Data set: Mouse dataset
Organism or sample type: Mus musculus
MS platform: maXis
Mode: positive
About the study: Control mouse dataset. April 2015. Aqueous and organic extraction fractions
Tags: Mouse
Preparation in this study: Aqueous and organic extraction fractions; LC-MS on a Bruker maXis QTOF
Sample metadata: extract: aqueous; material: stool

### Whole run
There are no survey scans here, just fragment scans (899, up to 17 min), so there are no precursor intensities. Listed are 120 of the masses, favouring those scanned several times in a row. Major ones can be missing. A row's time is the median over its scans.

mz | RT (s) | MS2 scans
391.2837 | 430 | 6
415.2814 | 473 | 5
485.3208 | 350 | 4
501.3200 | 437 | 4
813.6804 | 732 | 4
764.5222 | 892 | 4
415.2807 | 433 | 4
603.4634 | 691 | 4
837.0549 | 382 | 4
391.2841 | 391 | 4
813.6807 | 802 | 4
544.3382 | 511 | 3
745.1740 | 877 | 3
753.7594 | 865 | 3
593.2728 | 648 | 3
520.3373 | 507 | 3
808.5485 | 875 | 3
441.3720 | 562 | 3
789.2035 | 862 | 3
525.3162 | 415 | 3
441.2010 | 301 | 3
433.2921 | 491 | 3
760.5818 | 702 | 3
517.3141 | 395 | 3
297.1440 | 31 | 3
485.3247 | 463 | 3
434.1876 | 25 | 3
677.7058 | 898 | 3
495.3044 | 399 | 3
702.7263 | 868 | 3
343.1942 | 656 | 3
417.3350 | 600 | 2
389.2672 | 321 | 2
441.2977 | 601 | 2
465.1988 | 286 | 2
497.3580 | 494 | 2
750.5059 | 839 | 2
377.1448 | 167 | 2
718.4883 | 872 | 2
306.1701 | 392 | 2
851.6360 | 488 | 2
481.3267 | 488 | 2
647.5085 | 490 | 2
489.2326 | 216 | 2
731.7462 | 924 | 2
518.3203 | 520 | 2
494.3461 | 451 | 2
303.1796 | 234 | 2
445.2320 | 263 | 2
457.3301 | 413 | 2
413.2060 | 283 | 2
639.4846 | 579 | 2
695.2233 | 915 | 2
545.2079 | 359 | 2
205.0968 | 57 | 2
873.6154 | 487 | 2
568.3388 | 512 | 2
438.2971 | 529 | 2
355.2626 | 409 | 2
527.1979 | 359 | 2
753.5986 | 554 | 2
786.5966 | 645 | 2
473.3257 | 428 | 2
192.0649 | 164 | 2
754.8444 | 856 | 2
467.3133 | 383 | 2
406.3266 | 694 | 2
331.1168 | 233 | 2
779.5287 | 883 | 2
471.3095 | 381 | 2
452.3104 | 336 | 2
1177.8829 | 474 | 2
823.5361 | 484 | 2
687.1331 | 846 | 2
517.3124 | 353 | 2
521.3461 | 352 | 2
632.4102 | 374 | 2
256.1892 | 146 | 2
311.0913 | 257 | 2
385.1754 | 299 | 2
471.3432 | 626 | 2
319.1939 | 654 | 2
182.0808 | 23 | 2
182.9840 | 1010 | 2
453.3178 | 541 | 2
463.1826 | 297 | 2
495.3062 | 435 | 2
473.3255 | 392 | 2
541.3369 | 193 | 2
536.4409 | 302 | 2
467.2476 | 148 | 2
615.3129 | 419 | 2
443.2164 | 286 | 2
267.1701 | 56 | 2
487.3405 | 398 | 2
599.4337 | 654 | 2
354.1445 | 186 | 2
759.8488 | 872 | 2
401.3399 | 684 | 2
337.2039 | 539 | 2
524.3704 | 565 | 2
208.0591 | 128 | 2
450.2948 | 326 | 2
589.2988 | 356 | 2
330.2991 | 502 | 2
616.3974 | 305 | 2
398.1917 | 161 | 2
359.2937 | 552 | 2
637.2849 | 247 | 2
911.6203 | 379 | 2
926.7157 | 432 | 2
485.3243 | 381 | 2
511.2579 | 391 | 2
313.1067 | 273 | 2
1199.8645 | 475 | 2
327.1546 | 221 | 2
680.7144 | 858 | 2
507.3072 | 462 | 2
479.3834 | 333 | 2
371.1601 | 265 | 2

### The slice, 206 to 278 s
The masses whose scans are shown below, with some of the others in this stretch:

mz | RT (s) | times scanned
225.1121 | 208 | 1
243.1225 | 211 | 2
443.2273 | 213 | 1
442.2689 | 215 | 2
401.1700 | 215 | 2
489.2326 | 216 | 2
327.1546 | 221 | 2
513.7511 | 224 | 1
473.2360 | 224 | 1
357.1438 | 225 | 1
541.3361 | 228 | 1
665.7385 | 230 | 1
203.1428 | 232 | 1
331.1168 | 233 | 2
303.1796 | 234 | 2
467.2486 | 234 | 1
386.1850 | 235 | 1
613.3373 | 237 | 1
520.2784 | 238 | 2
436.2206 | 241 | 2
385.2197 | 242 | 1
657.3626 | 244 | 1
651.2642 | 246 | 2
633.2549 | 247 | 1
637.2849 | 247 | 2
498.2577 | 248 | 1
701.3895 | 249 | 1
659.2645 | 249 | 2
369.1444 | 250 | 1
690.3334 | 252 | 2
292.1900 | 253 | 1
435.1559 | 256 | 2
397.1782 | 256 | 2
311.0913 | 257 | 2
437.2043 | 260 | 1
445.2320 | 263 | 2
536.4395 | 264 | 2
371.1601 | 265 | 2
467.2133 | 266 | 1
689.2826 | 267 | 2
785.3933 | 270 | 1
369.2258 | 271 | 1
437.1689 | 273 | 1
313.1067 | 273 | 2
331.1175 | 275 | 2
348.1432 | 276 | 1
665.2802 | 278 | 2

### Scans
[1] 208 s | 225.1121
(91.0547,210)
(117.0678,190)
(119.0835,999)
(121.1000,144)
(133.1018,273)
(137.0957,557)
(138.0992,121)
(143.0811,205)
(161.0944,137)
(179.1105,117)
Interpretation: Ion formula probably C12H17O4+. Another ion of the same compound would help confirm this. Much of the strong signal is not assigned to this ion.

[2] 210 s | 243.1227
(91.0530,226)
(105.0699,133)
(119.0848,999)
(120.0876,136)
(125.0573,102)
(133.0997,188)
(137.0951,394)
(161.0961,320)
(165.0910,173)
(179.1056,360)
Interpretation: Likely formula C12H18O5 ([M+H]+, ion C12H19O5+). (p = 0.94).
Peaks: 179.1056 C11H15O2+ | 165.0910 C10H13O2+ | 161.0961 C11H13O+ | 137.0951 C9H13O+ | 133.0997 C10H13+ | 119.0848 C9H11+ | 105.0699 C8H9+ | 91.0530 C7H7+

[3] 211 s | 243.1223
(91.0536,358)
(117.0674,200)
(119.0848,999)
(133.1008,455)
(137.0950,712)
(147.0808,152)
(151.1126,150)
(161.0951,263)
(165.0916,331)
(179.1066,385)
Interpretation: Likely formula C12H18O5 ([M+H]+, ion C12H19O5+). (p = 0.94).
Peaks: 179.1066 C11H15O2+ | 161.0951 C11H13O+ | 147.0808 C10H11O+ | 137.0950 C9H13O+ | 133.1008 C10H13+ | 119.0848 C9H11+ | 91.0536 C7H7+

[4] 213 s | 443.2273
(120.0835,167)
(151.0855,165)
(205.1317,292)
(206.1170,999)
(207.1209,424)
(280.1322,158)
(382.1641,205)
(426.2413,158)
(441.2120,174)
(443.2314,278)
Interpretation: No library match. Candidate ion formulas, none certain: C23H31N4O5+ 0.13.

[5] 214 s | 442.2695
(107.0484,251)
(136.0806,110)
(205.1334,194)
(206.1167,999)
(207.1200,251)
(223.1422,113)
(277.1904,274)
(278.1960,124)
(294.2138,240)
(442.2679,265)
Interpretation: Likely formula C25H35N3O4 ([M+H]+, ion C25H36N3O4+). (p = 0.82). Class: Phenols.
Structure candidates for C25H35N3O4 [M+H]+, most likely first: NCCCCN(CCCNC(=O)CCc1ccc(O)cc1)C(=O)CCc1ccc(O)cc1 (in silico) (0.11) | O=C(CCc1ccc(O)cc1)NCCCCNCCCNC(=O)CCc1ccc(O)cc1 (in silico) (0.05) | not listed (0.84)
Peaks: 442.2679 precursor | 294.2138 C16H28N3O2+ | 277.1904 C16H25N2O2+ | 223.1422 C12H19N2O2+ | 206.1167 C12H16NO2+ | 205.1334 C12H17N2O+ | 107.0484 C7H7O+

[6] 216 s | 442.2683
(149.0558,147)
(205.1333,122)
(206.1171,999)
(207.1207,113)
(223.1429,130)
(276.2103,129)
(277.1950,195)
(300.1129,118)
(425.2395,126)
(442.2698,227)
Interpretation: Ion formula probably C25H36N3O4+. (p = 0.77).
Peaks: 442.2698 precursor | 425.2395 C25H33N2O4+ | 277.1950 C21H25+ | 223.1429 C12H19N2O2+ | 206.1171 C12H16NO2+ | 205.1333 C12H17N2O+ | 149.0558 C4H9N2O4+

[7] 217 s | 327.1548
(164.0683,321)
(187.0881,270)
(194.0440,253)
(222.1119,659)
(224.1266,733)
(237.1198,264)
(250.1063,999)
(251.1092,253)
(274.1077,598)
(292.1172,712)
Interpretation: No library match. Candidate ion formulas, none certain: C15H23N2O6+ 0.30. Precursor loses H2O + NH3 to 292.1172.

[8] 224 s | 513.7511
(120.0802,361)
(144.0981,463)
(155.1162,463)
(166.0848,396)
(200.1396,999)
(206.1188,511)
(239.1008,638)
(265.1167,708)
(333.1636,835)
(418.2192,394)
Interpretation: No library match. No confident formula. Low-mass fragments fit 120.0802 C8H10N+. Commonly read as 120.0802 (phenylalanine immonium), though other structures fit.

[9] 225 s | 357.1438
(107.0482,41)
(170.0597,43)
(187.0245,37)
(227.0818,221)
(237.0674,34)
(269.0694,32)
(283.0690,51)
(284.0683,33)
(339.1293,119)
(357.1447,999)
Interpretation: Ion formula probably C19H21N2O5+. (p = 0.53).
Peaks: 357.1447 precursor | 284.0683 C16H12O5+• | 283.0690 C15H11N2O4+ | 227.0818 C13H11N2O2+ | 170.0597 C11H8NO+ | 107.0482 C7H7O+

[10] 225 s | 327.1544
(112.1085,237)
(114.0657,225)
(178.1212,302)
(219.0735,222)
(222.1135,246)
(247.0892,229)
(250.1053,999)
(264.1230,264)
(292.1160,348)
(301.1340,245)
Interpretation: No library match. Candidate ion formulas, none certain: C15H23N2O6+ 0.11. Precursor loses H2O + NH3 to 292.1160.

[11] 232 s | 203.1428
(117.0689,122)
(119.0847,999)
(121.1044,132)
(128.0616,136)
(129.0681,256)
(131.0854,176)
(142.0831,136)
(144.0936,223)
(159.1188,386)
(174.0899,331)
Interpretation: Likely formula C14H18O ([M+H]+, ion C14H19O+). (p = 0.84).
Structure candidates for C14H18O [M+H]+, most likely first: Jasminaldehyde, CCCCCC(C=O)=Cc1ccccc1 (0.46) | not listed (0.54)
Peaks: 144.0936 C11H12+• | 131.0854 C10H11+ | 129.0681 C10H9+ | 128.0616 C10H8+• | 119.0847 C9H11+ | 117.0689 C9H9+

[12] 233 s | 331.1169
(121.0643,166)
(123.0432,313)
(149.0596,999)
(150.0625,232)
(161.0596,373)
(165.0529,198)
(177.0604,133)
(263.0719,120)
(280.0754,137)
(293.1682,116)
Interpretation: Likely formula C18H18O6 ([M+H]+, ion C18H19O6+). (p = 0.80).
Peaks: 165.0529 C9H9O3+ | 161.0596 C10H9O2+ | 149.0596 C9H9O2+ | 123.0432 C7H7O2+ | 121.0643 C8H9O+

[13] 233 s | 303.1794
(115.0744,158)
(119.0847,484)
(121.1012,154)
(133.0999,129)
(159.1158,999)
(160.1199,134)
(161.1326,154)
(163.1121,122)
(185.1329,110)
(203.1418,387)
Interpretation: Ion formula probably C15H27O6+. (p = 0.75).
Peaks: 203.1418 C14H19O+ | 185.1329 C14H17+ | 163.1121 C11H15O+ | 161.1326 C12H17+ | 159.1158 C12H15+ | 133.0999 C10H13+ | 121.1012 C9H13+ | 119.0847 C9H11+ | 115.0744 C6H11O2+

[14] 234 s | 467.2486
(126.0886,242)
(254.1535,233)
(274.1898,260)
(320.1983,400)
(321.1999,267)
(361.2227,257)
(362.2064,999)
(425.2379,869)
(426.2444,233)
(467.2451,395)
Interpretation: Ion formula probably C22H35N4O7+. (p = 0.53).
Structure candidates for C22H34N4O7 [M+H]+, most likely first: CC(=O)NC(CCCCN=c1ccn(CCCCC(NC(C)=O)C(=O)O)c(C)c1O)C(=O)O (0.14) | not listed (0.86)
Peaks: 467.2451 precursor | 426.2444 C20H34N4O6+• | 425.2379 C20H33N4O6+ | 362.2064 C19H28N3O4+ | 321.1999 C14H29N2O6+ | 274.1898 C16H24N3O+ | 254.1535 C17H20NO+

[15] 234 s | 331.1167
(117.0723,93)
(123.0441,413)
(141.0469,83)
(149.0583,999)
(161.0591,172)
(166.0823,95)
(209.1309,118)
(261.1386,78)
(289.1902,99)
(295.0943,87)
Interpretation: Likely formula C18H18O6 ([M+H]+, ion C18H19O6+). (p = 0.72).
Peaks: 295.0943 C18H15O4+ | 209.1309 C16H17+ | 161.0591 C10H9O2+ | 149.0583 C9H9O2+ | 123.0441 C7H7O2+

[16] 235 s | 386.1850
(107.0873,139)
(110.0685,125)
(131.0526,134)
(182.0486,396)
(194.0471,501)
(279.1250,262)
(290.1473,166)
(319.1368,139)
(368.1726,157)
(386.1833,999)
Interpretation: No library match. No confident formula. Precursor loses H2O to 368.1726.

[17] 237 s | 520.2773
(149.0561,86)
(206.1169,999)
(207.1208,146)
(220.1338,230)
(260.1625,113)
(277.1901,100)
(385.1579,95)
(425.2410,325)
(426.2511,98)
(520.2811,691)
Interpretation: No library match. No confident formula.

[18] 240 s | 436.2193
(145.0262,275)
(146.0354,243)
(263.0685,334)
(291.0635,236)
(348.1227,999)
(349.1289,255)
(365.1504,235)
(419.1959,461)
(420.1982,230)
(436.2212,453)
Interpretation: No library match. Candidate ion formulas, none certain: C25H30N3O4+ 0.18.

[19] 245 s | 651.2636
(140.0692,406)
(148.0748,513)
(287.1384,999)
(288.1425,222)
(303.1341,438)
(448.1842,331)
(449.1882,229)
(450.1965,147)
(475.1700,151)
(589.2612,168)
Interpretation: Likely formula C33H38N4O10 ([M+H]+, ion C33H39N4O10+). (p = 0.87). Class: Tetrapyrroles and derivatives.
Peaks: 589.2612 C32H37N4O7+ | 448.1842 C25H26N3O5+ | 287.1384 C16H19N2O3+ | 148.0748 C9H10NO+ | 140.0692 C7H10NO2+

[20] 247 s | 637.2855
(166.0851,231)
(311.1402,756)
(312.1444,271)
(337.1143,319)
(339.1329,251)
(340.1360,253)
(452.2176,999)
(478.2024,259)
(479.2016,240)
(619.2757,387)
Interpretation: Likely formula C33H40N4O9 ([M+H]+, ion C33H41N4O9+). (p = 0.90).
Structure candidates for C33H40N4O9 [M+H]+, most likely first: CC1=C(CCC(=O)O)C(=Cc2[nH]c(CC3NC(=O)C(C(O)CO)=C3C)c(C)c2CCC(=O)O)N=C1C=C1NC(=O)C(C)=C1CCO (in silico) (0.06) | Cc1c(C=O)[nH]c(Cc2[nH]c3c(c2C)C(=O)C(C(=O)O)C3c2[nH]c(CC3NC(=O)C(CO)C3C)c(C)c2CCC(=O)O)c1CCO (in silico) (0.04) | not listed (0.90)
Peaks: 619.2757 C33H39N4O8+ | 340.1360 C16H22NO7+ | 339.1329 C19H19N2O4+ | 311.1402 C23H19O+ | 166.0851 C9H12NO2+

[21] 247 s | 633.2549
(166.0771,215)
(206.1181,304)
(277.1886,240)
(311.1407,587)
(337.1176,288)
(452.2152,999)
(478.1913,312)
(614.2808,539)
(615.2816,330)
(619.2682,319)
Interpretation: Ion formula probably C33H37N4O9+. Another ion of the same compound would help confirm this. (p = 0.84).
Peaks: 452.2152 C25H30N3O5+ | 337.1176 C19H17N2O4+ | 311.1407 C23H19O+ | 277.1886 C16H25N2O2+ | 206.1181 C12H16NO2+ | 166.0771 C13H10+•

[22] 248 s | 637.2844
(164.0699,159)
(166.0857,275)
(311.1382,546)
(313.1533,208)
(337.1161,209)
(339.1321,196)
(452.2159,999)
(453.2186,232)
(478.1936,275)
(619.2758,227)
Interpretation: Likely formula C33H40N4O9 ([M+H]+, ion C33H41N4O9+). (p = 0.93).
Structure candidates for C33H40N4O9 [M+H]+, most likely first: CC1=C(CCC(=O)O)C(=Cc2[nH]c(CC3NC(=O)C(C(O)CO)=C3C)c(C)c2CCC(=O)O)N=C1C=C1NC(=O)C(C)=C1CCO (in silico) (0.06) | Cc1c(C=O)[nH]c(Cc2[nH]c3c(c2C)C(=O)C(C(=O)O)C3c2[nH]c(CC3NC(=O)C(CO)C3C)c(C)c2CCC(=O)O)c1CCO (in silico) (0.04) | not listed (0.90)
Peaks: 619.2758 C33H39N4O8+ | 478.1936 C26H28N3O6+ | 452.2159 C25H30N3O5+ | 339.1321 C19H19N2O4+ | 337.1161 C19H17N2O4+ | 313.1533 C18H21N2O3+ | 311.1382 C18H19N2O3+ | 166.0857 C9H12NO2+ | 164.0699 C9H10NO2+

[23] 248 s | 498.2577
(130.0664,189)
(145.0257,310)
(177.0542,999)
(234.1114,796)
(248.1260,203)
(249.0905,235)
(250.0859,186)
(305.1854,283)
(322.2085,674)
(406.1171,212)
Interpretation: Likely Di-feruloyl-spermidine, COc1cc(C=CC(=O)NCCCCNCCCNC(=O)C=Cc2ccc(O)c(OC)c2)ccc1O (C27H35N3O6, [M+H]+). (p = 0.79).
Structure candidates for C27H35N3O6 [M+H]+, most likely first: Di-feruloyl-spermidine, COc1cc(C=CC(=O)NCCCCNCCCNC(=O)C=Cc2ccc(O)c(OC)c2)ccc1O (0.79) | COc1cc(C=CC(=O)NCCCN(CCCCN)C(=O)C=Cc2ccc(O)c(OC)c2)ccc1O (0.05) | COc1cc(C=CC(=O)NCCCCN(CCCN)C(=O)C=Cc2ccc(O)c(OC)c2)ccc1O (0.04) | COc1cc(C=CC(=O)N(CCCCNCCCN)C(=O)C=Cc2ccc(O)c(OC)c2)ccc1O (0.04) | not listed (0.08)
Peaks: 305.1854 C17H25N2O3+ | 250.0859 C16H12NO2+ | 249.0905 C17H13O2+ | 248.1260 C14H18NO3+ | 234.1114 C13H16NO3+ | 177.0542 C10H9O3+ feruloyl acylium

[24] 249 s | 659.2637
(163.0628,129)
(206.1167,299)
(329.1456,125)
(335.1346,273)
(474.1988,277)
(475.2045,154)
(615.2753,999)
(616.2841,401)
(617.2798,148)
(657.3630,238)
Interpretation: Comes out with scan 20, and the two masses fit one molecule, C33H40N4O9, as [M+H]+ there and [M+Na]+ here. The ion is then C33H40N4NaO9+.
Peaks: 615.2753 C32H40N4NaO7+ | 206.1167 C12H16NO2+ | 163.0628 C9H9NO2+•

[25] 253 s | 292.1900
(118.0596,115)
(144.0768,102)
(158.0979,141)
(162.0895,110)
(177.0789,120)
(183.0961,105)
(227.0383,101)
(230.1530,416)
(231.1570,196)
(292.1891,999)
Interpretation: Likely formula C17H25NO3 ([M+H]+, ion C17H26NO3+).

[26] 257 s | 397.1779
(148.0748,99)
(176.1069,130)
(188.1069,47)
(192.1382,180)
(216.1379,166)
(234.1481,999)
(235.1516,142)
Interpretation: Ion formula probably C19H29N2O5S+. (p = 0.56).
Peaks: 234.1481 C14H20NO2+ | 216.1379 C14H18NO+ | 192.1382 C12H18NO+ | 188.1069 C12H14NO+ | 176.1069 C11H14NO+ | 148.0748 C9H10NO+

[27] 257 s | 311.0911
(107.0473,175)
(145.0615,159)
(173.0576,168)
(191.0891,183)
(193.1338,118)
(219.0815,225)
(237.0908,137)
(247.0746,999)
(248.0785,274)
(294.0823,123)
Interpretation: The ion is C18H15O5+. (p = 0.96).
Peaks: 247.0746 C17H11O2+ | 237.0908 C16H13O2+ | 173.0576 C11H9O2+ | 107.0473 C7H7O+

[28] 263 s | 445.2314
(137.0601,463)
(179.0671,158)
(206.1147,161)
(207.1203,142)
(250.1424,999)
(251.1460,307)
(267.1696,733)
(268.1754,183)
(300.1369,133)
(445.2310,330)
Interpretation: Ion formula probably C24H33N2O6+. (p = 0.76).
Structure candidates for C24H32N2O6 [M+H]+, most likely first: JBIR-94, COc1cc(CCC(=O)NCCCCNC(=O)CCc2ccc(O)c(OC)c2)ccc1O (0.39) | COc1ccc(CC(=O)NCCCCNC(=O)Cc2ccc(OC)c(OC)c2)cc1OC (0.04) | not listed (0.57)
Peaks: 445.2310 precursor | 300.1369 C21H18NO+ | 267.1696 C14H23N2O3+ | 250.1424 C14H20NO3+ | 207.1203 C9H19O5+ | 137.0601 C8H9O2+

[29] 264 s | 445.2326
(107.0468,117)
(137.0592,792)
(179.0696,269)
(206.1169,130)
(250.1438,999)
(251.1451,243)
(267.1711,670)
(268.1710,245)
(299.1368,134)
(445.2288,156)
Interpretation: Ion formula probably C24H33N2O6+. (p = 0.57).
Structure candidates for C24H32N2O6 [M+H]+, most likely first: JBIR-94, COc1cc(CCC(=O)NCCCCNC(=O)CCc2ccc(O)c(OC)c2)ccc1O (0.39) | not listed (0.61)
Peaks: 445.2288 precursor | 299.1368 C17H19N2O3+ | 267.1711 C19H23O+ | 250.1438 C14H20NO3+ | 206.1169 C12H16NO2+ | 179.0696 C10H11O3+ | 137.0592 C8H9O2+

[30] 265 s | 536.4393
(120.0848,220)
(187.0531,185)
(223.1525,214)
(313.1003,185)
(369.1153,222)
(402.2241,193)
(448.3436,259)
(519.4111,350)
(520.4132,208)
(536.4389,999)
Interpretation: Ion formula probably C31H58N3O4+. A better scan would help confirm this.

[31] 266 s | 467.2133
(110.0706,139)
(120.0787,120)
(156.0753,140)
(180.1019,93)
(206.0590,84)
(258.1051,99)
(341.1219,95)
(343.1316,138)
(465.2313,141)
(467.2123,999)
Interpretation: Ion formula probably C24H32N2NaO6+. Another ion of the same compound would help confirm this. (p = 0.70).
Peaks: 467.2123 precursor | 343.1316 C23H19O3+ | 206.0590 C14H8NO+ | 180.1019 C10H14NO2+ | 120.0787 C6H11NNa+

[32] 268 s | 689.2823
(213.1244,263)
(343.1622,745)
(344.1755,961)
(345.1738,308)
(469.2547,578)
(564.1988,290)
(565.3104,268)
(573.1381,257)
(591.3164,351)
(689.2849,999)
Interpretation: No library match. Candidate ion formulas, none certain: C33H45N4O10S+ 0.09.

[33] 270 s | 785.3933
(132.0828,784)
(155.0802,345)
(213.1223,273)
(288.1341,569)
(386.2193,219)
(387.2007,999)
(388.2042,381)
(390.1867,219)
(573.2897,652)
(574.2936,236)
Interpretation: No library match. No confident formula.

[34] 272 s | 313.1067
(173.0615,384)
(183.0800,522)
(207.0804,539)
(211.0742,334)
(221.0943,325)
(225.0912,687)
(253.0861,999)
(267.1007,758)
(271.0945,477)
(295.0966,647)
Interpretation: Likely formula C18H16O5 ([M+H]+, ion C18H17O5+). (p = 0.82).
Structure candidates for C18H16O5 [M+H]+, most likely first: Phaeochromycin A, CCCc1cc(O)c2c(O)cccc2c1-c1cc(O)cc(=O)o1 (0.36) | not listed (0.64)
Peaks: 295.0966 C18H15O4+ | 271.0945 C16H15O4+ | 267.1007 C17H15O3+ | 253.0861 C16H13O3+ | 225.0912 C15H13O2+ | 221.0943 C16H13O+ | 211.0742 C14H11O2+ | 207.0804 C15H11O+ | 183.0800 C13H11O+

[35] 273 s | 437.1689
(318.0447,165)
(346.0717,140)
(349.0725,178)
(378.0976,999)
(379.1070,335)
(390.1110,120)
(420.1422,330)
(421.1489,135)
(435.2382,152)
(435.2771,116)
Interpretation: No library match. No confident formula. Precursor loses NH3 to 420.1422.

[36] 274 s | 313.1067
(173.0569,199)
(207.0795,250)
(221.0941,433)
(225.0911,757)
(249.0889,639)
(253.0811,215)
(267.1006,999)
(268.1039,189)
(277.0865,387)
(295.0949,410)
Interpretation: Likely formula C18H16O5 ([M+H]+, ion C18H17O5+). (p = 0.89).
Peaks: 295.0949 C18H15O4+ | 277.0865 C18H13O3+ | 267.1006 C17H15O3+ | 249.0889 C17H13O2+ | 225.0911 C15H13O2+ | 221.0941 C16H13O+ | 207.0795 C15H11O+

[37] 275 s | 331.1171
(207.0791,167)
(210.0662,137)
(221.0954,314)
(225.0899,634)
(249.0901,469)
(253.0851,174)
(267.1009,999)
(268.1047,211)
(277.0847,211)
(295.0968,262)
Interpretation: Likely formula C18H18O6 ([M+H]+, ion C18H19O6+). (p = 0.99).
Peaks: 295.0968 C18H15O4+ | 277.0847 C18H13O3+ | 267.1009 C17H15O3+ | 253.0851 C16H13O3+ | 249.0901 C17H13O2+ | 225.0899 C15H13O2+ | 221.0954 C16H13O+ | 210.0662 C14H10O2+• | 207.0791 C15H11O+

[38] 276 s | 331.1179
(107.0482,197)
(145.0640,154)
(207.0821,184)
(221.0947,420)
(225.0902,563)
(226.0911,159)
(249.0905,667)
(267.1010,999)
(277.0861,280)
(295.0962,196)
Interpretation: Likely formula C18H18O6 ([M+H]+, ion C18H19O6+). (p = 0.99).
Peaks: 295.0962 C18H15O4+ | 277.0861 C18H13O3+ | 267.1010 C17H15O3+ | 249.0905 C17H13O2+ | 225.0902 C15H13O2+ | 221.0947 C16H13O+ | 145.0640 C10H9O+ | 107.0482 C7H7O+

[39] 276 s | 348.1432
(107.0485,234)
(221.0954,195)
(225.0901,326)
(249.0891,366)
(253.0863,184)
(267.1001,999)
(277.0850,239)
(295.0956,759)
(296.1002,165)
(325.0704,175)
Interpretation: Appears at about the same time as scan 37, and together they fit one molecule, C18H18O6, as [M+H]+ there and [M+NH4]+ here. That would make the ion C18H22NO6+.
Peaks: 295.0956 C18H15O4+ | 277.0850 C18H13O3+ | 267.1001 C17H15O3+ | 253.0863 C16H13O3+ | 249.0891 C17H13O2+ | 225.0901 C15H13O2+ | 221.0954 C16H13O+ | 107.0485 C7H7O+

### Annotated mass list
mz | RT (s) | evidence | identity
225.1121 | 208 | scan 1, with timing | probably [M+H-H2O]+ of the molecule that gives 243.1225 (C12H18O5)
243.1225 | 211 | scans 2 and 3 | probably C12H18O5 [M+H]+
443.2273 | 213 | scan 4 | unknown
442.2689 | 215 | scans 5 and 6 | probably C25H35N3O4 [M+H]+
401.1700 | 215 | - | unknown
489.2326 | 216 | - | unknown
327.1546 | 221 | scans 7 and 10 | unknown
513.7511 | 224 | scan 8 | unknown
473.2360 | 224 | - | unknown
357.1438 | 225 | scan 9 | tentatively C19H21N2O5+
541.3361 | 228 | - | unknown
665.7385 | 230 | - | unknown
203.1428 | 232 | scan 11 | probably C14H18O [M+H]+
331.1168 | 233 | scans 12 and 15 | probably C18H18O6 [M+H]+
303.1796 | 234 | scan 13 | tentatively C15H27O6+
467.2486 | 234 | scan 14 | tentatively C22H35N4O7+
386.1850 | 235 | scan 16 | unknown
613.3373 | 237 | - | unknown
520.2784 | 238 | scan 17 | unknown
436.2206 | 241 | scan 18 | unknown
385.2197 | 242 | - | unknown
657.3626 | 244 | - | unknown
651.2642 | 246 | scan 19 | probably C33H38N4O10 [M+H]+
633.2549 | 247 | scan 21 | tentatively C33H37N4O9+
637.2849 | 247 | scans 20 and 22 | probably C33H40N4O9 [M+H]+
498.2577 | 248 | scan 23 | likely Di-feruloyl-spermidine, C27H35N3O6 [M+H]+
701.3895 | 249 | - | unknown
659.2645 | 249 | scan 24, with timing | probably [M+Na]+ of the molecule that gives 637.2849 (C33H40N4O9)
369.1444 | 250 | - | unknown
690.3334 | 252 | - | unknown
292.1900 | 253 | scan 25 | probably C17H25NO3 [M+H]+
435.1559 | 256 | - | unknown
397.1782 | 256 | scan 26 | tentatively C19H29N2O5S+
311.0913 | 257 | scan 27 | C18H15O5+
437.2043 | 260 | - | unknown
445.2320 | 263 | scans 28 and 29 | tentatively C24H33N2O6+
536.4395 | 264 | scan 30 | tentatively C31H58N3O4+
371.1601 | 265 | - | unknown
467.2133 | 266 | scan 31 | tentatively C24H32N2NaO6+
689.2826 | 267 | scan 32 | unknown
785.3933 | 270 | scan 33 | unknown
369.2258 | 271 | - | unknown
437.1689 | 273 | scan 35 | unknown
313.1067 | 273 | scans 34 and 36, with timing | probably [M+H-H2O]+ of the molecule that gives 331.1175 (C18H18O6)
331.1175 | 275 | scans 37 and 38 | probably C18H18O6 [M+H]+
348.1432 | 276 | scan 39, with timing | probably [M+NH4]+ of the molecule that gives 331.1175 (C18H18O6)
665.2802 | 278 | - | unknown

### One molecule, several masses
- At 211 s, 2 masses probably come from one molecule, C12H18O5: 243.1225 [M+H]+ and 225.1121 [M+H-H2O]+.
- At 247 s, 2 masses probably come from one molecule, C33H40N4O9: 637.2849 [M+H]+ and 659.2645 [M+Na]+.
- At 275 s, 3 masses probably come from one molecule, C18H18O6: 331.1175 [M+H]+, 348.1432 [M+NH4]+ and 313.1067 [M+H-H2O]+.